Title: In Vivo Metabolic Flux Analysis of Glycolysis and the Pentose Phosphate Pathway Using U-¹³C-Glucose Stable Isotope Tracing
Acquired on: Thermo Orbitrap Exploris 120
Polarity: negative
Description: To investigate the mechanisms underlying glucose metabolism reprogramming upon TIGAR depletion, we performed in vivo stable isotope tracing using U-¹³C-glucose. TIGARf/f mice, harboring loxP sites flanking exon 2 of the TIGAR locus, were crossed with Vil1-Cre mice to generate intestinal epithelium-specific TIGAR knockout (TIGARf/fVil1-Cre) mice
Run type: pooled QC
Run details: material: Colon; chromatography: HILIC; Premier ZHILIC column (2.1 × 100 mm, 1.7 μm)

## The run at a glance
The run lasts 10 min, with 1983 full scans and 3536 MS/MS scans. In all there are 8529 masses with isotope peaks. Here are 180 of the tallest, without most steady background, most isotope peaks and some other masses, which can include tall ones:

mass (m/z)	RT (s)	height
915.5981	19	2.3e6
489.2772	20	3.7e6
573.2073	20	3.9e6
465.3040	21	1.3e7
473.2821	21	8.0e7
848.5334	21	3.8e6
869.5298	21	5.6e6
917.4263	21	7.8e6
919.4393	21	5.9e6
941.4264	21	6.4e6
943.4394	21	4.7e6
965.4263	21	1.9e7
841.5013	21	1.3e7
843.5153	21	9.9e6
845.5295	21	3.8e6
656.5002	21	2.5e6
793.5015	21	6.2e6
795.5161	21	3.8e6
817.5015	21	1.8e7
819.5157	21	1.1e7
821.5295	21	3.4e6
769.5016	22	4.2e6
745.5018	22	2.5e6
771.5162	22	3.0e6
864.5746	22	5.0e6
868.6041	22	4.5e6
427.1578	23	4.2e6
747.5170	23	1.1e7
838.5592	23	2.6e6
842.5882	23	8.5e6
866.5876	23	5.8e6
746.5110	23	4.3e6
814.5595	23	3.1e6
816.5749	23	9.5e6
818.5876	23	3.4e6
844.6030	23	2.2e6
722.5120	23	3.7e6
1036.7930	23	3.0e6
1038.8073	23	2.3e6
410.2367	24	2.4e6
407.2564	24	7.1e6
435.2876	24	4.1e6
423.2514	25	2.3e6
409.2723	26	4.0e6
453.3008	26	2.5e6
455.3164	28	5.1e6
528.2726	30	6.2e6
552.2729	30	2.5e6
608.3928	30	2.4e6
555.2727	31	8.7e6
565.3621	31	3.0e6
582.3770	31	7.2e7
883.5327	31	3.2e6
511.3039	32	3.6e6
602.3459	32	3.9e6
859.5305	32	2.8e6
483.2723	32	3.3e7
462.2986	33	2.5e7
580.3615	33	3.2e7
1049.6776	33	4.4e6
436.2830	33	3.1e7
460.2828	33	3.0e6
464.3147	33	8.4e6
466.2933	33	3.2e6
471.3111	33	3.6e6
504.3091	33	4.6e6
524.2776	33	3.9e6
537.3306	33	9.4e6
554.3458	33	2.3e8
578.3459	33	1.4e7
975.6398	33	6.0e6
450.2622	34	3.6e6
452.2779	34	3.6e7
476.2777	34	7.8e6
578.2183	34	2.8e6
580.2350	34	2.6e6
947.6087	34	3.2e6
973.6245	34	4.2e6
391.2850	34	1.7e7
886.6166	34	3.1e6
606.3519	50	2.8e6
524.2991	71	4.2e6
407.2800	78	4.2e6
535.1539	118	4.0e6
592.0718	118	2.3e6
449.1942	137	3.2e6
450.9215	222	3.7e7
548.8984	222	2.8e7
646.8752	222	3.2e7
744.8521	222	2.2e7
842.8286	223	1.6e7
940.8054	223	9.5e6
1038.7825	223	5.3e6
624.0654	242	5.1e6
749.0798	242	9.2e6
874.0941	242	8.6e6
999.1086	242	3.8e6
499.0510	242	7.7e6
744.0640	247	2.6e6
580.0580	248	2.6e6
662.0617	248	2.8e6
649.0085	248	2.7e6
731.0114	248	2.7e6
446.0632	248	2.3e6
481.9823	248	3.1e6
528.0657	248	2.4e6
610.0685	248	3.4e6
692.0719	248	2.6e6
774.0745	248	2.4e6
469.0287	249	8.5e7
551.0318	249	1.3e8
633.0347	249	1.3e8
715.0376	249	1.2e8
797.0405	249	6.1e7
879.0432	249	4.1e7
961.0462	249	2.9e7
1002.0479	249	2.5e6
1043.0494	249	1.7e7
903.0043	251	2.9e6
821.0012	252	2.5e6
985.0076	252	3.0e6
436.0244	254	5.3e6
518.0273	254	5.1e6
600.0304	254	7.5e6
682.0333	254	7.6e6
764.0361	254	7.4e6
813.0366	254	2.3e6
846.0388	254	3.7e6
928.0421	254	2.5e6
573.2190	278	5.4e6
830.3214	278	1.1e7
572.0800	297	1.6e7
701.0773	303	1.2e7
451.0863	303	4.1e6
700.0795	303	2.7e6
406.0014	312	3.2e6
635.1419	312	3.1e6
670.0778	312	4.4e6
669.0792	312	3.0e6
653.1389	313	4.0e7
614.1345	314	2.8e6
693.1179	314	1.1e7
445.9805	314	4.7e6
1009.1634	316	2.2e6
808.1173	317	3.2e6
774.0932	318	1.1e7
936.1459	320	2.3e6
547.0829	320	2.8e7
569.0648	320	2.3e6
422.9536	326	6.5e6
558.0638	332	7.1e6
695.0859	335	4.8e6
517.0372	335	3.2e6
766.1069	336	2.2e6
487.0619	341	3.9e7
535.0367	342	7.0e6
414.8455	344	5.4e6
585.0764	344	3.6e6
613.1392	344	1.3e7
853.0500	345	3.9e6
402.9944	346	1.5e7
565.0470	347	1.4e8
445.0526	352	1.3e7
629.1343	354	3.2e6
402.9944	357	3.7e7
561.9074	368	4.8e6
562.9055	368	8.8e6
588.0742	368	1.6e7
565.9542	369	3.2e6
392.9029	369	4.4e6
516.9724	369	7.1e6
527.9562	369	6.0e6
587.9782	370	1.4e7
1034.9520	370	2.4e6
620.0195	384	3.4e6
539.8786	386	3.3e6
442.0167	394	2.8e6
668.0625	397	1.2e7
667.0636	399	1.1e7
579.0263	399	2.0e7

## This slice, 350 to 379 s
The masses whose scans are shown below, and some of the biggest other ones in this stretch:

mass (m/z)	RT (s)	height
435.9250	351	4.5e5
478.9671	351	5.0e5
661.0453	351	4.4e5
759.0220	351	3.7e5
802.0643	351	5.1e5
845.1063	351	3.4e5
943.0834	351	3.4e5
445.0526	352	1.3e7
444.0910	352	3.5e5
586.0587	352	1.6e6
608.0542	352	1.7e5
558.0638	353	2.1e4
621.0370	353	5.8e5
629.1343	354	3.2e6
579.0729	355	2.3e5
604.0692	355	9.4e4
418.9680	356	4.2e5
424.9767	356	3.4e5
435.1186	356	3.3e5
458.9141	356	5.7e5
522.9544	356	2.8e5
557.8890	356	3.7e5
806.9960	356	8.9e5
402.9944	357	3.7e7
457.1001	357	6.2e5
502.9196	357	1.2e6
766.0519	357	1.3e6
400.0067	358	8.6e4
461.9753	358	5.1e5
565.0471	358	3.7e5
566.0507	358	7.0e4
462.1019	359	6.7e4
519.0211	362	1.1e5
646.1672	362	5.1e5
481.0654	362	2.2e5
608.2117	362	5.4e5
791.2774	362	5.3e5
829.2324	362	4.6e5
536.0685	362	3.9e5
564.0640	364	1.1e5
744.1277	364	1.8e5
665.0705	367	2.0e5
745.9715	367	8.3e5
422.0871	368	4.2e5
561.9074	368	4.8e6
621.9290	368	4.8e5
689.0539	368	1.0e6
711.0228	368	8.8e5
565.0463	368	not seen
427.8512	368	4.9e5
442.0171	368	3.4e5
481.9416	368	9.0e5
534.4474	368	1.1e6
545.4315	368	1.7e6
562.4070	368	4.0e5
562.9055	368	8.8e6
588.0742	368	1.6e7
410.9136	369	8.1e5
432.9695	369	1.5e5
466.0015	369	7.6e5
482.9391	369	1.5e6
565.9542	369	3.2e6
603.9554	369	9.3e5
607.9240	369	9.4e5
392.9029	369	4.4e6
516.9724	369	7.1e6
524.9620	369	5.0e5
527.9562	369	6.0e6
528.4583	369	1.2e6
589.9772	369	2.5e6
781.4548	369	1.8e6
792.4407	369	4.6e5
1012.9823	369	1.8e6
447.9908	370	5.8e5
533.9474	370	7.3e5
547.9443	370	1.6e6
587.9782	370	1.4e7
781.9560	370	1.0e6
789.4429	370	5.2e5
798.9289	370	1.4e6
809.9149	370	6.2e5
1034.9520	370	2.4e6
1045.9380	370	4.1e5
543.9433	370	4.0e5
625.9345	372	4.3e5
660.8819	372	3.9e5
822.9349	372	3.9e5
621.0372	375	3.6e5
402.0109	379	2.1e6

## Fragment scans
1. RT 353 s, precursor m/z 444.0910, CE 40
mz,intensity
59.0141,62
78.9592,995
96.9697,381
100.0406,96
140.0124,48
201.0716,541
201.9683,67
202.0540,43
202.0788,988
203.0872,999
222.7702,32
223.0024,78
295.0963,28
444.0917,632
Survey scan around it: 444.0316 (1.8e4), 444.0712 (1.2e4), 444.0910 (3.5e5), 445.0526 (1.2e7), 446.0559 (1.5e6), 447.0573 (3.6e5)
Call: Small ions: 100.0406 C4H6NO2-, 59.0141 C2H3O2-.

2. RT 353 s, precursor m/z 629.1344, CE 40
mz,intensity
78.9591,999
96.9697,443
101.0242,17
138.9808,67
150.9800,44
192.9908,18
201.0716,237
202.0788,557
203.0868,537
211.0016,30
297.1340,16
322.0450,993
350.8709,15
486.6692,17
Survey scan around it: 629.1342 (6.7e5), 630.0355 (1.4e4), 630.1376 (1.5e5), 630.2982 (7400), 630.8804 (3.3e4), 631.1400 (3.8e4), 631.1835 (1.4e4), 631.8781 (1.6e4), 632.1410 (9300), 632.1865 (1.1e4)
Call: Best ion formula, uncertain: C20H30N4O17P-. A better scan would help confirm this. (p = 0.70).
Assigned peaks:
- 78.9591 = O3P-
- 96.9697 = H2O4P-
- 150.9800 = C3H4O5P-
- 322.0450 = C9H13N3O8P-
Chance of each structure for C20H31N4O17P [M-H]-:
- 0.25 CMP-N-glycoloyl-beta-neuraminic acid, Nc1ccn(C2OC(COP(=O)(O)OC3(C(=O)O)CC(O)C(NC(=O)CO)C(C(O)C(O)CO)O3)C(O)C2O)c(=O)n1
- 0.03 Nc1ccn(C2OC(COP(=O)(O)O)C(OC(=O)C3(O)CC(O)C(NC(=O)CO)C(C(O)C(O)CO)O3)C2O)c(=O)n1
- 0.03 Nc1ccn(C2OC(COP(=O)(O)OCC(O)C(O)C3OC(O)(C(=O)O)CC(O)C3NC(=O)CO)C(O)C2O)c(=O)n1
- 0.69 something else

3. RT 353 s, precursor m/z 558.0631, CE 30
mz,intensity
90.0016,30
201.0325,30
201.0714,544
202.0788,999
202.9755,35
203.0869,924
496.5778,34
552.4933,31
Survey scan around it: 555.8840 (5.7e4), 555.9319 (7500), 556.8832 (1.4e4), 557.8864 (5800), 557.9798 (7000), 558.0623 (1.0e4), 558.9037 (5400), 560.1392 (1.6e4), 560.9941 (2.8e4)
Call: Best ion formula, uncertain: C15H22N5O14P2-. (p = 0.66) The spectrum may be mixed.
Chance of each structure for C15H23N5O14P2 [M-H]-:
- 0.29 Adenosine 5'-diphosphoribose, Nc1ncnc2c1ncn2C1OC(COP(=O)(O)OP(=O)(O)OCC2OC(O)C(O)C2O)C(O)C1O
- 0.04 1-(5-phospho-ribosyl)-5'-AMP, N=c1c2ncn(C3OC(COP(=O)(O)O)C(O)C3O)c2ncn1C1OC(COP(=O)(O)O)C(O)C1O
- 0.67 something else

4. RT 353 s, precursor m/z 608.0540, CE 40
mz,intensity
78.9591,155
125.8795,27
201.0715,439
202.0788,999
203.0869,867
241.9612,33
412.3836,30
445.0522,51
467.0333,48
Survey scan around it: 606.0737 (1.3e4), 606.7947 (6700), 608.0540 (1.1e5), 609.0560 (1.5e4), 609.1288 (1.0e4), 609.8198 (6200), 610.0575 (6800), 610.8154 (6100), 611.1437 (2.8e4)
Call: Formula candidates: C16H24N3O18P2- 0.58. Top candidate: [M-H]- of C16H25N3O18P2.

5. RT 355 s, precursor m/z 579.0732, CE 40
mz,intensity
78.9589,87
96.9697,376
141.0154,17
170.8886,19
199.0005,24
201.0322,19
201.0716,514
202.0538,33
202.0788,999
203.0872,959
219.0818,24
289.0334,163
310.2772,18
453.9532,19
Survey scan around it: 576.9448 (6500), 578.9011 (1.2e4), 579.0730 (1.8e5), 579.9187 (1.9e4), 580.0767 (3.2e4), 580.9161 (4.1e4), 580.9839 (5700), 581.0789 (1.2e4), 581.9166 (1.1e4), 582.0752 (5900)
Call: Best ion formula, uncertain: C14H29O20P2-. This ion alone may not settle the call. Much of the strong signal is not assigned to this ion.

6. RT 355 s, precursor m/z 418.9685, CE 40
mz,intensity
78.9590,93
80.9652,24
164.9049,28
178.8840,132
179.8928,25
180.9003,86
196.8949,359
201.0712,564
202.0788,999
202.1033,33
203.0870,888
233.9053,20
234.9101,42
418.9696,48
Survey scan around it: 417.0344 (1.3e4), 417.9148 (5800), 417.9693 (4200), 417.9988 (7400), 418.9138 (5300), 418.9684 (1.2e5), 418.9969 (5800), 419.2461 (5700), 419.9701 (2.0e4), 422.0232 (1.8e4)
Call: Formula candidates: C19H13BrClO4- 0.14.

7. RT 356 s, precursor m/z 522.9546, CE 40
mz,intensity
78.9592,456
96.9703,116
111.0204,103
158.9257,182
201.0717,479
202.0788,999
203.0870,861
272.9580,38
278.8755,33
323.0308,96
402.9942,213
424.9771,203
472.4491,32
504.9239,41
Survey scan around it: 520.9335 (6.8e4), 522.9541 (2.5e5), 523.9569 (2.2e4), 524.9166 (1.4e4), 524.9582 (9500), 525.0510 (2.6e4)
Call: Neutral losses: H3PO4 to 424.9771. Small ions: 111.0204 C4H3N2O2-.

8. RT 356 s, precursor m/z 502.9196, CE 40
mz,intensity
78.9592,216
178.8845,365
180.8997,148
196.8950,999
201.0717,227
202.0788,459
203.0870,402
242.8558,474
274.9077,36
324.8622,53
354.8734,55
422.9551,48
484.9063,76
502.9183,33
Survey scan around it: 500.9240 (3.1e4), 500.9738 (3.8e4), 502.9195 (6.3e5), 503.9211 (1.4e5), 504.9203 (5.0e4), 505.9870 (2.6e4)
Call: Likely inorganic or metal-containing ion. (p = 0.80)

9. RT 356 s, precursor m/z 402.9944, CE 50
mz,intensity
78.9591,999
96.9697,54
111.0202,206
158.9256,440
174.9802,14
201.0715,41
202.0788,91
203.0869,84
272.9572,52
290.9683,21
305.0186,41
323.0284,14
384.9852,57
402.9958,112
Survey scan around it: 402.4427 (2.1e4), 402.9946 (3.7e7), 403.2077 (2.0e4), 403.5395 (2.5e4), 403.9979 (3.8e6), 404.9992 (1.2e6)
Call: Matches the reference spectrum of Uridine 5'-diphosphate. Formula C9H14N2O12P2, ion [M-H]-, structure O=c1ccn(C2OC(COP(=O)(O)OP(=O)(O)O)C(O)C2O)c(=O)[nH]1. A positional isomer or stereoisomer could give the same spectrum. (Pyrimidine nucleotides).
Assigned peaks:
- 78.9591 = O3P- metaphosphate
- 96.9697 = H2O4P- dihydrogen phosphate
- 111.0202 = C4H3N2O2- from *n1ccc(=O)[nH]c1=O
- 272.9572 = C5H7O9P2-
- 290.9683 = C5H9O10P2- from *C1OC(COP(=O)(O)OP(=O)(O)O)C(O)C1O
- 305.0186 = C9H10N2O8P- from *P(=O)(O)OCC1OC(n2ccc(=O)[nH]c2=O)C(O)C1O
- 384.9852 = C9H11N2O11P2- (H2O lost)
- 402.9958 = C9H13N2O12P2- (precursor)

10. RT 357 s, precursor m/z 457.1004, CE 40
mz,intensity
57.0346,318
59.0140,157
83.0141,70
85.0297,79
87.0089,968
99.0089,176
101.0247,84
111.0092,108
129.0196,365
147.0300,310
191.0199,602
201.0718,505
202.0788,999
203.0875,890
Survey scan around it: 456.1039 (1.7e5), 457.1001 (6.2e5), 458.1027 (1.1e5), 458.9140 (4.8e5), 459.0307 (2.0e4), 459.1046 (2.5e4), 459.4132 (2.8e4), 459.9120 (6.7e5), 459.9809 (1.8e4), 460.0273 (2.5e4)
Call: Probably not a sample metabolite as such: copper adduct ion, CuC16H28NO10-. (p = 0.53)

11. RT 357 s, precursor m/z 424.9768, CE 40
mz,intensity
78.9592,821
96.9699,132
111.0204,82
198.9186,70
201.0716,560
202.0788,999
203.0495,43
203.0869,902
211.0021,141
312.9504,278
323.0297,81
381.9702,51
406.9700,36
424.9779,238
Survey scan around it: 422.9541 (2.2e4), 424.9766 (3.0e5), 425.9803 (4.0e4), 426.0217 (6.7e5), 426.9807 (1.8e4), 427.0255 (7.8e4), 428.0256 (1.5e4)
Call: Appears at about the same time as scan 9, and together they fit one molecule, C9H14N2O12P2, as [M-H]- there and [M+Na-2H]- here. That would make the ion C9H12N2NaO12P2-.

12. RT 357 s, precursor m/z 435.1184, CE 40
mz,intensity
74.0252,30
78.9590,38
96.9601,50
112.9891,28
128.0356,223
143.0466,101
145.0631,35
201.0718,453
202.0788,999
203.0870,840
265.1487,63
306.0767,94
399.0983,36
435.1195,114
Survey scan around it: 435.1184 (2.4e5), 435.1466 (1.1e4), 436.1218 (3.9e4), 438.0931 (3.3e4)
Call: Small ions: 143.0466 C5H7N2O3-, 128.0356 C5H6NO3-.

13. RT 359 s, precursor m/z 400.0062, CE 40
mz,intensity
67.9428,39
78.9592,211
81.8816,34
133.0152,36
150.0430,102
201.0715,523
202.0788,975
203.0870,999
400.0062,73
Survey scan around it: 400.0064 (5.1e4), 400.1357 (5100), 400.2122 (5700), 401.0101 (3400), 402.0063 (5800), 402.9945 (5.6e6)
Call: Probably not a sample metabolite as such: copper adduct ion, CuC12H17O11-. (p = 0.57)

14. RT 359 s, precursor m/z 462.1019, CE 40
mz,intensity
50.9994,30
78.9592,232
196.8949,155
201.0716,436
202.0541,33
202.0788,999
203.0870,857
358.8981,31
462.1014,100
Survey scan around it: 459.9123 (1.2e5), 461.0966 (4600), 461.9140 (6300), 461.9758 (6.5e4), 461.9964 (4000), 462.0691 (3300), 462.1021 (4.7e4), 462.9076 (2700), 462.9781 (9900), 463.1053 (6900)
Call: Best ion formula, uncertain: C14H25NO14P-. This ion alone may not settle the call. (p = 0.51) The spectrum may be mixed.
Assigned peaks:
- 78.9592 = O3P-
- 462.1014 = C14H25NO14P- (precursor)

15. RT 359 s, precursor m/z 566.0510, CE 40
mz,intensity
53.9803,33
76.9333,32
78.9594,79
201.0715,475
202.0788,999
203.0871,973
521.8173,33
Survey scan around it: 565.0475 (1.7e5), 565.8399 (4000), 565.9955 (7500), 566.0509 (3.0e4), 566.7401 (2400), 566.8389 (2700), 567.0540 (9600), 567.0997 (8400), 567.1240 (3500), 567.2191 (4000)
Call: [M-H]- of C15H24N2O17P2; a weak lead is Uridine diphosphate glucose, O=c1nc(O)ccn1C1OC(COP(=O)(O)OP(=O)(O)OC2OC(CO)C(O)C(O)C2O)C(O)C1O or something close to it. (p = 0.67) Class: Pyrimidine nucleotides. What was isolated is the M+1 isotope of that ion.

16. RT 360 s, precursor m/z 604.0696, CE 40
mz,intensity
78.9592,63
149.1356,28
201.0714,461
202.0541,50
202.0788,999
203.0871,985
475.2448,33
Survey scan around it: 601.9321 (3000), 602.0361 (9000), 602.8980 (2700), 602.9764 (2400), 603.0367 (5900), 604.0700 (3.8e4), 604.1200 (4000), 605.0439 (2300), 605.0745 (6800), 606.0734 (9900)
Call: Composition C16H24N5O16P2-; not identified further. (p = 0.98). Class: Purine nucleotides.
Assigned peaks:
- 78.9592 = O3P-

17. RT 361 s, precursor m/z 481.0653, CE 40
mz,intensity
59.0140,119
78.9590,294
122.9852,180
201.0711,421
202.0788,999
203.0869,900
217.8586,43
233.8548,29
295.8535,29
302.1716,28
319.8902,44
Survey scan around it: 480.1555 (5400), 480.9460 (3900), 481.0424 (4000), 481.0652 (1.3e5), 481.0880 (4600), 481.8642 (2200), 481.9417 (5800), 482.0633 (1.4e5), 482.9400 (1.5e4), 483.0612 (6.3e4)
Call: Small ions: 59.0140 C2H3O2-. Formula candidates: C20H18ClN2O10- 0.26.

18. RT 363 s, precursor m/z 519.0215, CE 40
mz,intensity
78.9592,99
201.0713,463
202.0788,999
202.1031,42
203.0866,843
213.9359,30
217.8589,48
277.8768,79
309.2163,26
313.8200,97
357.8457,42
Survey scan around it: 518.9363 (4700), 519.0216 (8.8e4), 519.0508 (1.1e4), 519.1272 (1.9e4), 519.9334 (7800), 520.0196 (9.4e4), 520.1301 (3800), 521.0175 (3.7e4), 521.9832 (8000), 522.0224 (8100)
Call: Formula candidates: C24H21BrClO6- 0.13.

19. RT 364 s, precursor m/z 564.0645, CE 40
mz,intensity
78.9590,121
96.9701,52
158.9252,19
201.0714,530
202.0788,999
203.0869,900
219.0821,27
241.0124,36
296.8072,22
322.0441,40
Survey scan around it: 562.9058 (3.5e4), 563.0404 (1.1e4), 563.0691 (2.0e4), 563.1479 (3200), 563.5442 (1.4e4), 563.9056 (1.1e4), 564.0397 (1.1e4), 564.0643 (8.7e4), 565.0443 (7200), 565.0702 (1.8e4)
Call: Formula candidates: C15H24N3O16P2- 0.31.

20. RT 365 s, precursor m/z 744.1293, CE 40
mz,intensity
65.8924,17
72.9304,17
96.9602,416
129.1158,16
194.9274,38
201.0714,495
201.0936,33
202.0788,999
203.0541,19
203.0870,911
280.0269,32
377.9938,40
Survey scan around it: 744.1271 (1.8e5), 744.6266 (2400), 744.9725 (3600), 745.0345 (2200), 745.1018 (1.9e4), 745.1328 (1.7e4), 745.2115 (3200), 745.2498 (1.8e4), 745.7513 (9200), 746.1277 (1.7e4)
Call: Formula candidates: C18H40N3O22P2S- 0.42.

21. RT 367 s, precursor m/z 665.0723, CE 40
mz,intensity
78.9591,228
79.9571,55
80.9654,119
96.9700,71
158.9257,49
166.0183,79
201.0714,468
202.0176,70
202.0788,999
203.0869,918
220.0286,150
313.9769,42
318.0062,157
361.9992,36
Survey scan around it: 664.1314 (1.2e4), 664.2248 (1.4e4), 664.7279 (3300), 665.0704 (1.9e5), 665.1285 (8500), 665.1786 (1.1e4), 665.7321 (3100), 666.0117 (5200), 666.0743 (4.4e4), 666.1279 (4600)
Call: Formula candidates: C22H27N4O14P2S- 0.14.

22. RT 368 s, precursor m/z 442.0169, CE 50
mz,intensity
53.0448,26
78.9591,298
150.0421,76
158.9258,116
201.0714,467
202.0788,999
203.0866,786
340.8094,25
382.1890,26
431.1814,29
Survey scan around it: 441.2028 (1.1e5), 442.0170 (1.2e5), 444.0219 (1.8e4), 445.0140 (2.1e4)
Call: Probably not a sample metabolite as such: copper adduct ion, CuC14H19O12-. (p = 0.54)

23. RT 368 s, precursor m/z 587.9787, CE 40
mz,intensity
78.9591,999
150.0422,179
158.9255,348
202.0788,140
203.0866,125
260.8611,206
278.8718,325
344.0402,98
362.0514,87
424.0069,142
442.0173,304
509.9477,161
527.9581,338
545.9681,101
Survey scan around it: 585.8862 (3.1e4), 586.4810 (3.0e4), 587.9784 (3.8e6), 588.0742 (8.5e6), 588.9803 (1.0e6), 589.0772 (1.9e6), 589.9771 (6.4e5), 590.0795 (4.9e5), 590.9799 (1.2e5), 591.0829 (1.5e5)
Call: Likely inorganic or metal-containing ion. (p = 0.80) The spectrum may be mixed.

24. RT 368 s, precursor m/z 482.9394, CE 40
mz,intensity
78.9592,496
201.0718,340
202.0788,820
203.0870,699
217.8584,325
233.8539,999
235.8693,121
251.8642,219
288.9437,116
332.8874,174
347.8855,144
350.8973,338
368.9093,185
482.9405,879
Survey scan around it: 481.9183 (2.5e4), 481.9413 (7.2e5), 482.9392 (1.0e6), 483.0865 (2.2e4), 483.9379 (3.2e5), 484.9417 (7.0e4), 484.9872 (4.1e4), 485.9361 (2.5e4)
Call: Neutral losses: C5H8O4 to 350.8973.

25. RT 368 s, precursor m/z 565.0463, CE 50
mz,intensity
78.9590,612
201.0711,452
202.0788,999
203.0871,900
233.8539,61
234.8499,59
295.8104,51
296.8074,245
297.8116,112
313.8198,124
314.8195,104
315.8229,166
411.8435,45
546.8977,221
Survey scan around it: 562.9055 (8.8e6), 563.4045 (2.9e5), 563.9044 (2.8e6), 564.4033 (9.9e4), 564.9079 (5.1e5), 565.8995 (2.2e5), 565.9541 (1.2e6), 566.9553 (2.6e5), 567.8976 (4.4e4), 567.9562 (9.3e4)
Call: [M-H]- of C15H24N2O17P2; a weak lead is Uridine diphosphate glucose, O=c1nc(O)ccn1C1OC(COP(=O)(O)OP(=O)(O)OC2OC(CO)C(O)C(O)C2O)C(O)C1O or something close to it. (p = 0.64). Class: Pyrimidine nucleotides. A better scan would help confirm this.
Assigned peaks:
- 78.9590 = O3P-

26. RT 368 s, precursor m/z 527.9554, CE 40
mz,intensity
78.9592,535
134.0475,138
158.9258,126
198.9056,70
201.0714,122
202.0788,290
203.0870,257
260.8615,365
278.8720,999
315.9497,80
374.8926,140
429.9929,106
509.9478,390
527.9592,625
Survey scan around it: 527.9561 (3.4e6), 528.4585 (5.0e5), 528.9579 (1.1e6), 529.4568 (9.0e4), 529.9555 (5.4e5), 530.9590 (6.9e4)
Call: Likely inorganic or metal-containing ion. (p = 0.80)

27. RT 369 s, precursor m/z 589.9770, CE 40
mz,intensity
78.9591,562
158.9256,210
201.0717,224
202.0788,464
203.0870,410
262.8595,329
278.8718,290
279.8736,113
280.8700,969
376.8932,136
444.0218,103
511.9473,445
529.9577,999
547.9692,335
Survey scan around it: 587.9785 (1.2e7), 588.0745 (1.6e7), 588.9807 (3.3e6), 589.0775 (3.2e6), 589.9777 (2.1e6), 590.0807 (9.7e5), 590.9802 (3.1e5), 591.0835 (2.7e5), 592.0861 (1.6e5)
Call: Likely inorganic or metal-containing ion. (p = 0.80)

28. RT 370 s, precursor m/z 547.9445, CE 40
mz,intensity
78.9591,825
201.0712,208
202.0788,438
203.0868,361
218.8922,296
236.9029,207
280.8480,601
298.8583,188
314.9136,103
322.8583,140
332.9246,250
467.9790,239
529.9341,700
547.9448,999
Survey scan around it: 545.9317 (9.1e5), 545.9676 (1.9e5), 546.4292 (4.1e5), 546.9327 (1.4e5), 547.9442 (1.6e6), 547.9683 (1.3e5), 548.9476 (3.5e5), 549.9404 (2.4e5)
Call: Likely inorganic or metal-containing ion. (p = 0.80)

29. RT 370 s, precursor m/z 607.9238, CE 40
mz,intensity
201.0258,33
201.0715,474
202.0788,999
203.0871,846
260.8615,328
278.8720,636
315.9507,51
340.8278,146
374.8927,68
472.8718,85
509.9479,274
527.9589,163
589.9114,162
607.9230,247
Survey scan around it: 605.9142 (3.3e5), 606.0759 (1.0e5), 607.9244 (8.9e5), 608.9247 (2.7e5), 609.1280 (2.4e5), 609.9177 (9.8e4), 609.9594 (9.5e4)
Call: Neutral losses: HPO3 to 527.9589, H3PO4 to 509.9479.

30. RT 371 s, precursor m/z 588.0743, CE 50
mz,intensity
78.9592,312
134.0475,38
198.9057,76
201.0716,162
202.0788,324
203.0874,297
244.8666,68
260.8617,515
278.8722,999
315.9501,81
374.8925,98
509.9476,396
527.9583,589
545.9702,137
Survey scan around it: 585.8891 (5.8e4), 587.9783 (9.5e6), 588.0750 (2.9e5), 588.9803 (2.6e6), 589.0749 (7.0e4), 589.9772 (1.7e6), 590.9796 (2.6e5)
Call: Composition C16H24N5O15P2-; not identified further. Much of the strong signal is not assigned to this ion. The spectrum may be mixed.

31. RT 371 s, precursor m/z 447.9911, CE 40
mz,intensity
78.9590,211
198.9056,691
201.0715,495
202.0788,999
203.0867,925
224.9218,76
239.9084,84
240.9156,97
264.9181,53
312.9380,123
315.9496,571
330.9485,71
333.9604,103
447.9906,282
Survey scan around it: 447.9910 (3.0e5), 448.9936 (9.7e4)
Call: Likely inorganic or metal-containing ion. (p = 0.80)

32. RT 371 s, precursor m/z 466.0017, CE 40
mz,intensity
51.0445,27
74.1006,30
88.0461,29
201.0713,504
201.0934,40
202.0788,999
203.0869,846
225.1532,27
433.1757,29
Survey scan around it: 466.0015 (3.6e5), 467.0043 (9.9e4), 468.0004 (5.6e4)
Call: Formula candidates: C17H12N3O9S2- 0.39.

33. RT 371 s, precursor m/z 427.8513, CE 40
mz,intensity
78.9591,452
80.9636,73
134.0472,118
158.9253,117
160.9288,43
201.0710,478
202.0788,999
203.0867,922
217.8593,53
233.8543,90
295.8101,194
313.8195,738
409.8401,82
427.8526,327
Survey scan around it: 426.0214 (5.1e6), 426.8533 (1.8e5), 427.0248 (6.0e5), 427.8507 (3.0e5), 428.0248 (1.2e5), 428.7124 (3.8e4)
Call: Neutral losses: C5H8O4 to 295.8101. Small ions: 134.0472 C5H4N5-.

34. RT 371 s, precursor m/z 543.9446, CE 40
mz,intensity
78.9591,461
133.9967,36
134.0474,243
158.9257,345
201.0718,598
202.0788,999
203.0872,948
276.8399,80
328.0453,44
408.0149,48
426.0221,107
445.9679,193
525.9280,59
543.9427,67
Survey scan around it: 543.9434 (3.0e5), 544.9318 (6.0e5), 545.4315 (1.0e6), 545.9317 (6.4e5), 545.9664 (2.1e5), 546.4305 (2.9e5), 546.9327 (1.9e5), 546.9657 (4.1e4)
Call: Neutral losses: H3PO4 to 445.9679. Small ions: 134.0474 C5H4N5-. Commonly read as 134.0474 (deprotonated adenine), though other structures fit.

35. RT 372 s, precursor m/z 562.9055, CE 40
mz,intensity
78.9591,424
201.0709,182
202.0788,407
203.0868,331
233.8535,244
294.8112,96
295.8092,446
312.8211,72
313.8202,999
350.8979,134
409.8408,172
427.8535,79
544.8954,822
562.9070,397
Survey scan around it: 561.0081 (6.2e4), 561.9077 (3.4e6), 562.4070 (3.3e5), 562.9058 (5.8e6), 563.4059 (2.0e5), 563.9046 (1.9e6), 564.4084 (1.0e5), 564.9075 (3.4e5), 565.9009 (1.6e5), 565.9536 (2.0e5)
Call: Likely inorganic or metal-containing ion. (p = 0.80)

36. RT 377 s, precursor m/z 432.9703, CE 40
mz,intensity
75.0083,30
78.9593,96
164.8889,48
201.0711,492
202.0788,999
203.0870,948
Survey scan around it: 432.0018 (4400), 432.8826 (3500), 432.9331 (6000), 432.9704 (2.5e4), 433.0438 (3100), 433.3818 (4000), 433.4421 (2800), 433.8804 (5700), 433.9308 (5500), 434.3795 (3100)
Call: Formula candidates: C17H11BrClN4O3- 0.10.

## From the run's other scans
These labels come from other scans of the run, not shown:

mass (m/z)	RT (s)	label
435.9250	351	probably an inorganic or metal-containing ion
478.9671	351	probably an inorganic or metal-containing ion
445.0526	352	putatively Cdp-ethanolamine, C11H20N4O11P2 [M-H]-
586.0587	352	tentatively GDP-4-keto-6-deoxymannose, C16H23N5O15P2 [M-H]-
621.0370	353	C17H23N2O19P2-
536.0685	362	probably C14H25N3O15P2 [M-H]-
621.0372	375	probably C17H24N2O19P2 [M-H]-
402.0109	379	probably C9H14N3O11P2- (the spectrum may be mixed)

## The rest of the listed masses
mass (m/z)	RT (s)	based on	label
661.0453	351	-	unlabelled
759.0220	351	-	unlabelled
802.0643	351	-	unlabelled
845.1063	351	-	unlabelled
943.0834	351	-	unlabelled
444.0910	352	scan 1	unlabelled
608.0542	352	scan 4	unlabelled
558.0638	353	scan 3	tentatively C15H22N5O14P2- (the spectrum may be mixed)
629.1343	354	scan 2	tentatively C20H30N4O17P-
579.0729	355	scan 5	tentatively C14H29O20P2- (the spectrum may be mixed)
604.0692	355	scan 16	C16H24N5O16P2-
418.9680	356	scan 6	unlabelled
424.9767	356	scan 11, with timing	probably [M+Na-2H]- of the molecule that gives 402.9944 (putatively Uridine 5'-diphosphate)
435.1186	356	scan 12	unlabelled
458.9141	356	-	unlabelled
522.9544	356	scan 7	unlabelled
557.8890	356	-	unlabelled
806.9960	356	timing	probably [2M-H]- of the molecule that gives 402.9944 (putatively Uridine 5'-diphosphate)
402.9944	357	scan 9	putatively Uridine 5'-diphosphate, C9H14N2O12P2 [M-H]-
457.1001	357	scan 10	probably a copper adduct ion
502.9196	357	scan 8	probably an inorganic or metal-containing ion
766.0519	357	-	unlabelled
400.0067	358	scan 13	probably a copper adduct ion
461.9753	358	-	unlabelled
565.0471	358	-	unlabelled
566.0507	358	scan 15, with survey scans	probably an isotope peak of 565.0471
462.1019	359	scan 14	tentatively C14H25NO14P- (the spectrum may be mixed)
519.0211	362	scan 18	unlabelled
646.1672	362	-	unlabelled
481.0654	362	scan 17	unlabelled
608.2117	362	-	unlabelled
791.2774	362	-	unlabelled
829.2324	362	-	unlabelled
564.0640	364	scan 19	unlabelled
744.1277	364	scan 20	unlabelled
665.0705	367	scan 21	unlabelled
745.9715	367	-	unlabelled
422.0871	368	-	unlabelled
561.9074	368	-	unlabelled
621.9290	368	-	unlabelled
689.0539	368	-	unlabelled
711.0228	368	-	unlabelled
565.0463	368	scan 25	tentatively Uridine diphosphate glucose or an isomer, C15H24N2O17P2 [M-H]- (not in the survey scan, so doubtful)
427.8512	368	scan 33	unlabelled
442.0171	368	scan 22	probably a copper adduct ion
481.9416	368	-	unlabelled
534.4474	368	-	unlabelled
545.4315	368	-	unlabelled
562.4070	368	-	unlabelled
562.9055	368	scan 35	probably an inorganic or metal-containing ion
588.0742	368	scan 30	probably C16H24N5O15P2- (the spectrum may be mixed)
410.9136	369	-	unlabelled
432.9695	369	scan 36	unlabelled
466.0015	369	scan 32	unlabelled
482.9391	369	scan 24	unlabelled
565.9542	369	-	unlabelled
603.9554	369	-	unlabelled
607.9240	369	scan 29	unlabelled
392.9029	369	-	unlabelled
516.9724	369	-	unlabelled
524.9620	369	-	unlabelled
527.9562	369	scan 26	probably an inorganic or metal-containing ion
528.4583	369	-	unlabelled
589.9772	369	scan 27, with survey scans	probably an isotope peak of 587.9782
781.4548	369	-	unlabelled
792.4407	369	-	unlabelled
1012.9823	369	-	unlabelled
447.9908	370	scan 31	probably an inorganic or metal-containing ion
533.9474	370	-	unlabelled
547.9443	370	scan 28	probably an inorganic or metal-containing ion
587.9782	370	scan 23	probably an inorganic or metal-containing ion
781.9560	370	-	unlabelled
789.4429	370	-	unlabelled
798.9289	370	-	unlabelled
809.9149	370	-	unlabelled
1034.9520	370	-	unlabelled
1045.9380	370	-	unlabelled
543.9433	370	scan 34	unlabelled
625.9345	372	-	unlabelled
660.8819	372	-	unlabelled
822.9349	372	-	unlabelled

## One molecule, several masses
- At 357 s, 3 masses probably come from one molecule, putatively Uridine 5'-diphosphate (C9H14N2O12P2): 402.9944 [M-H]-, 424.9767 [M+Na-2H]- and 806.9960 [2M-H]-.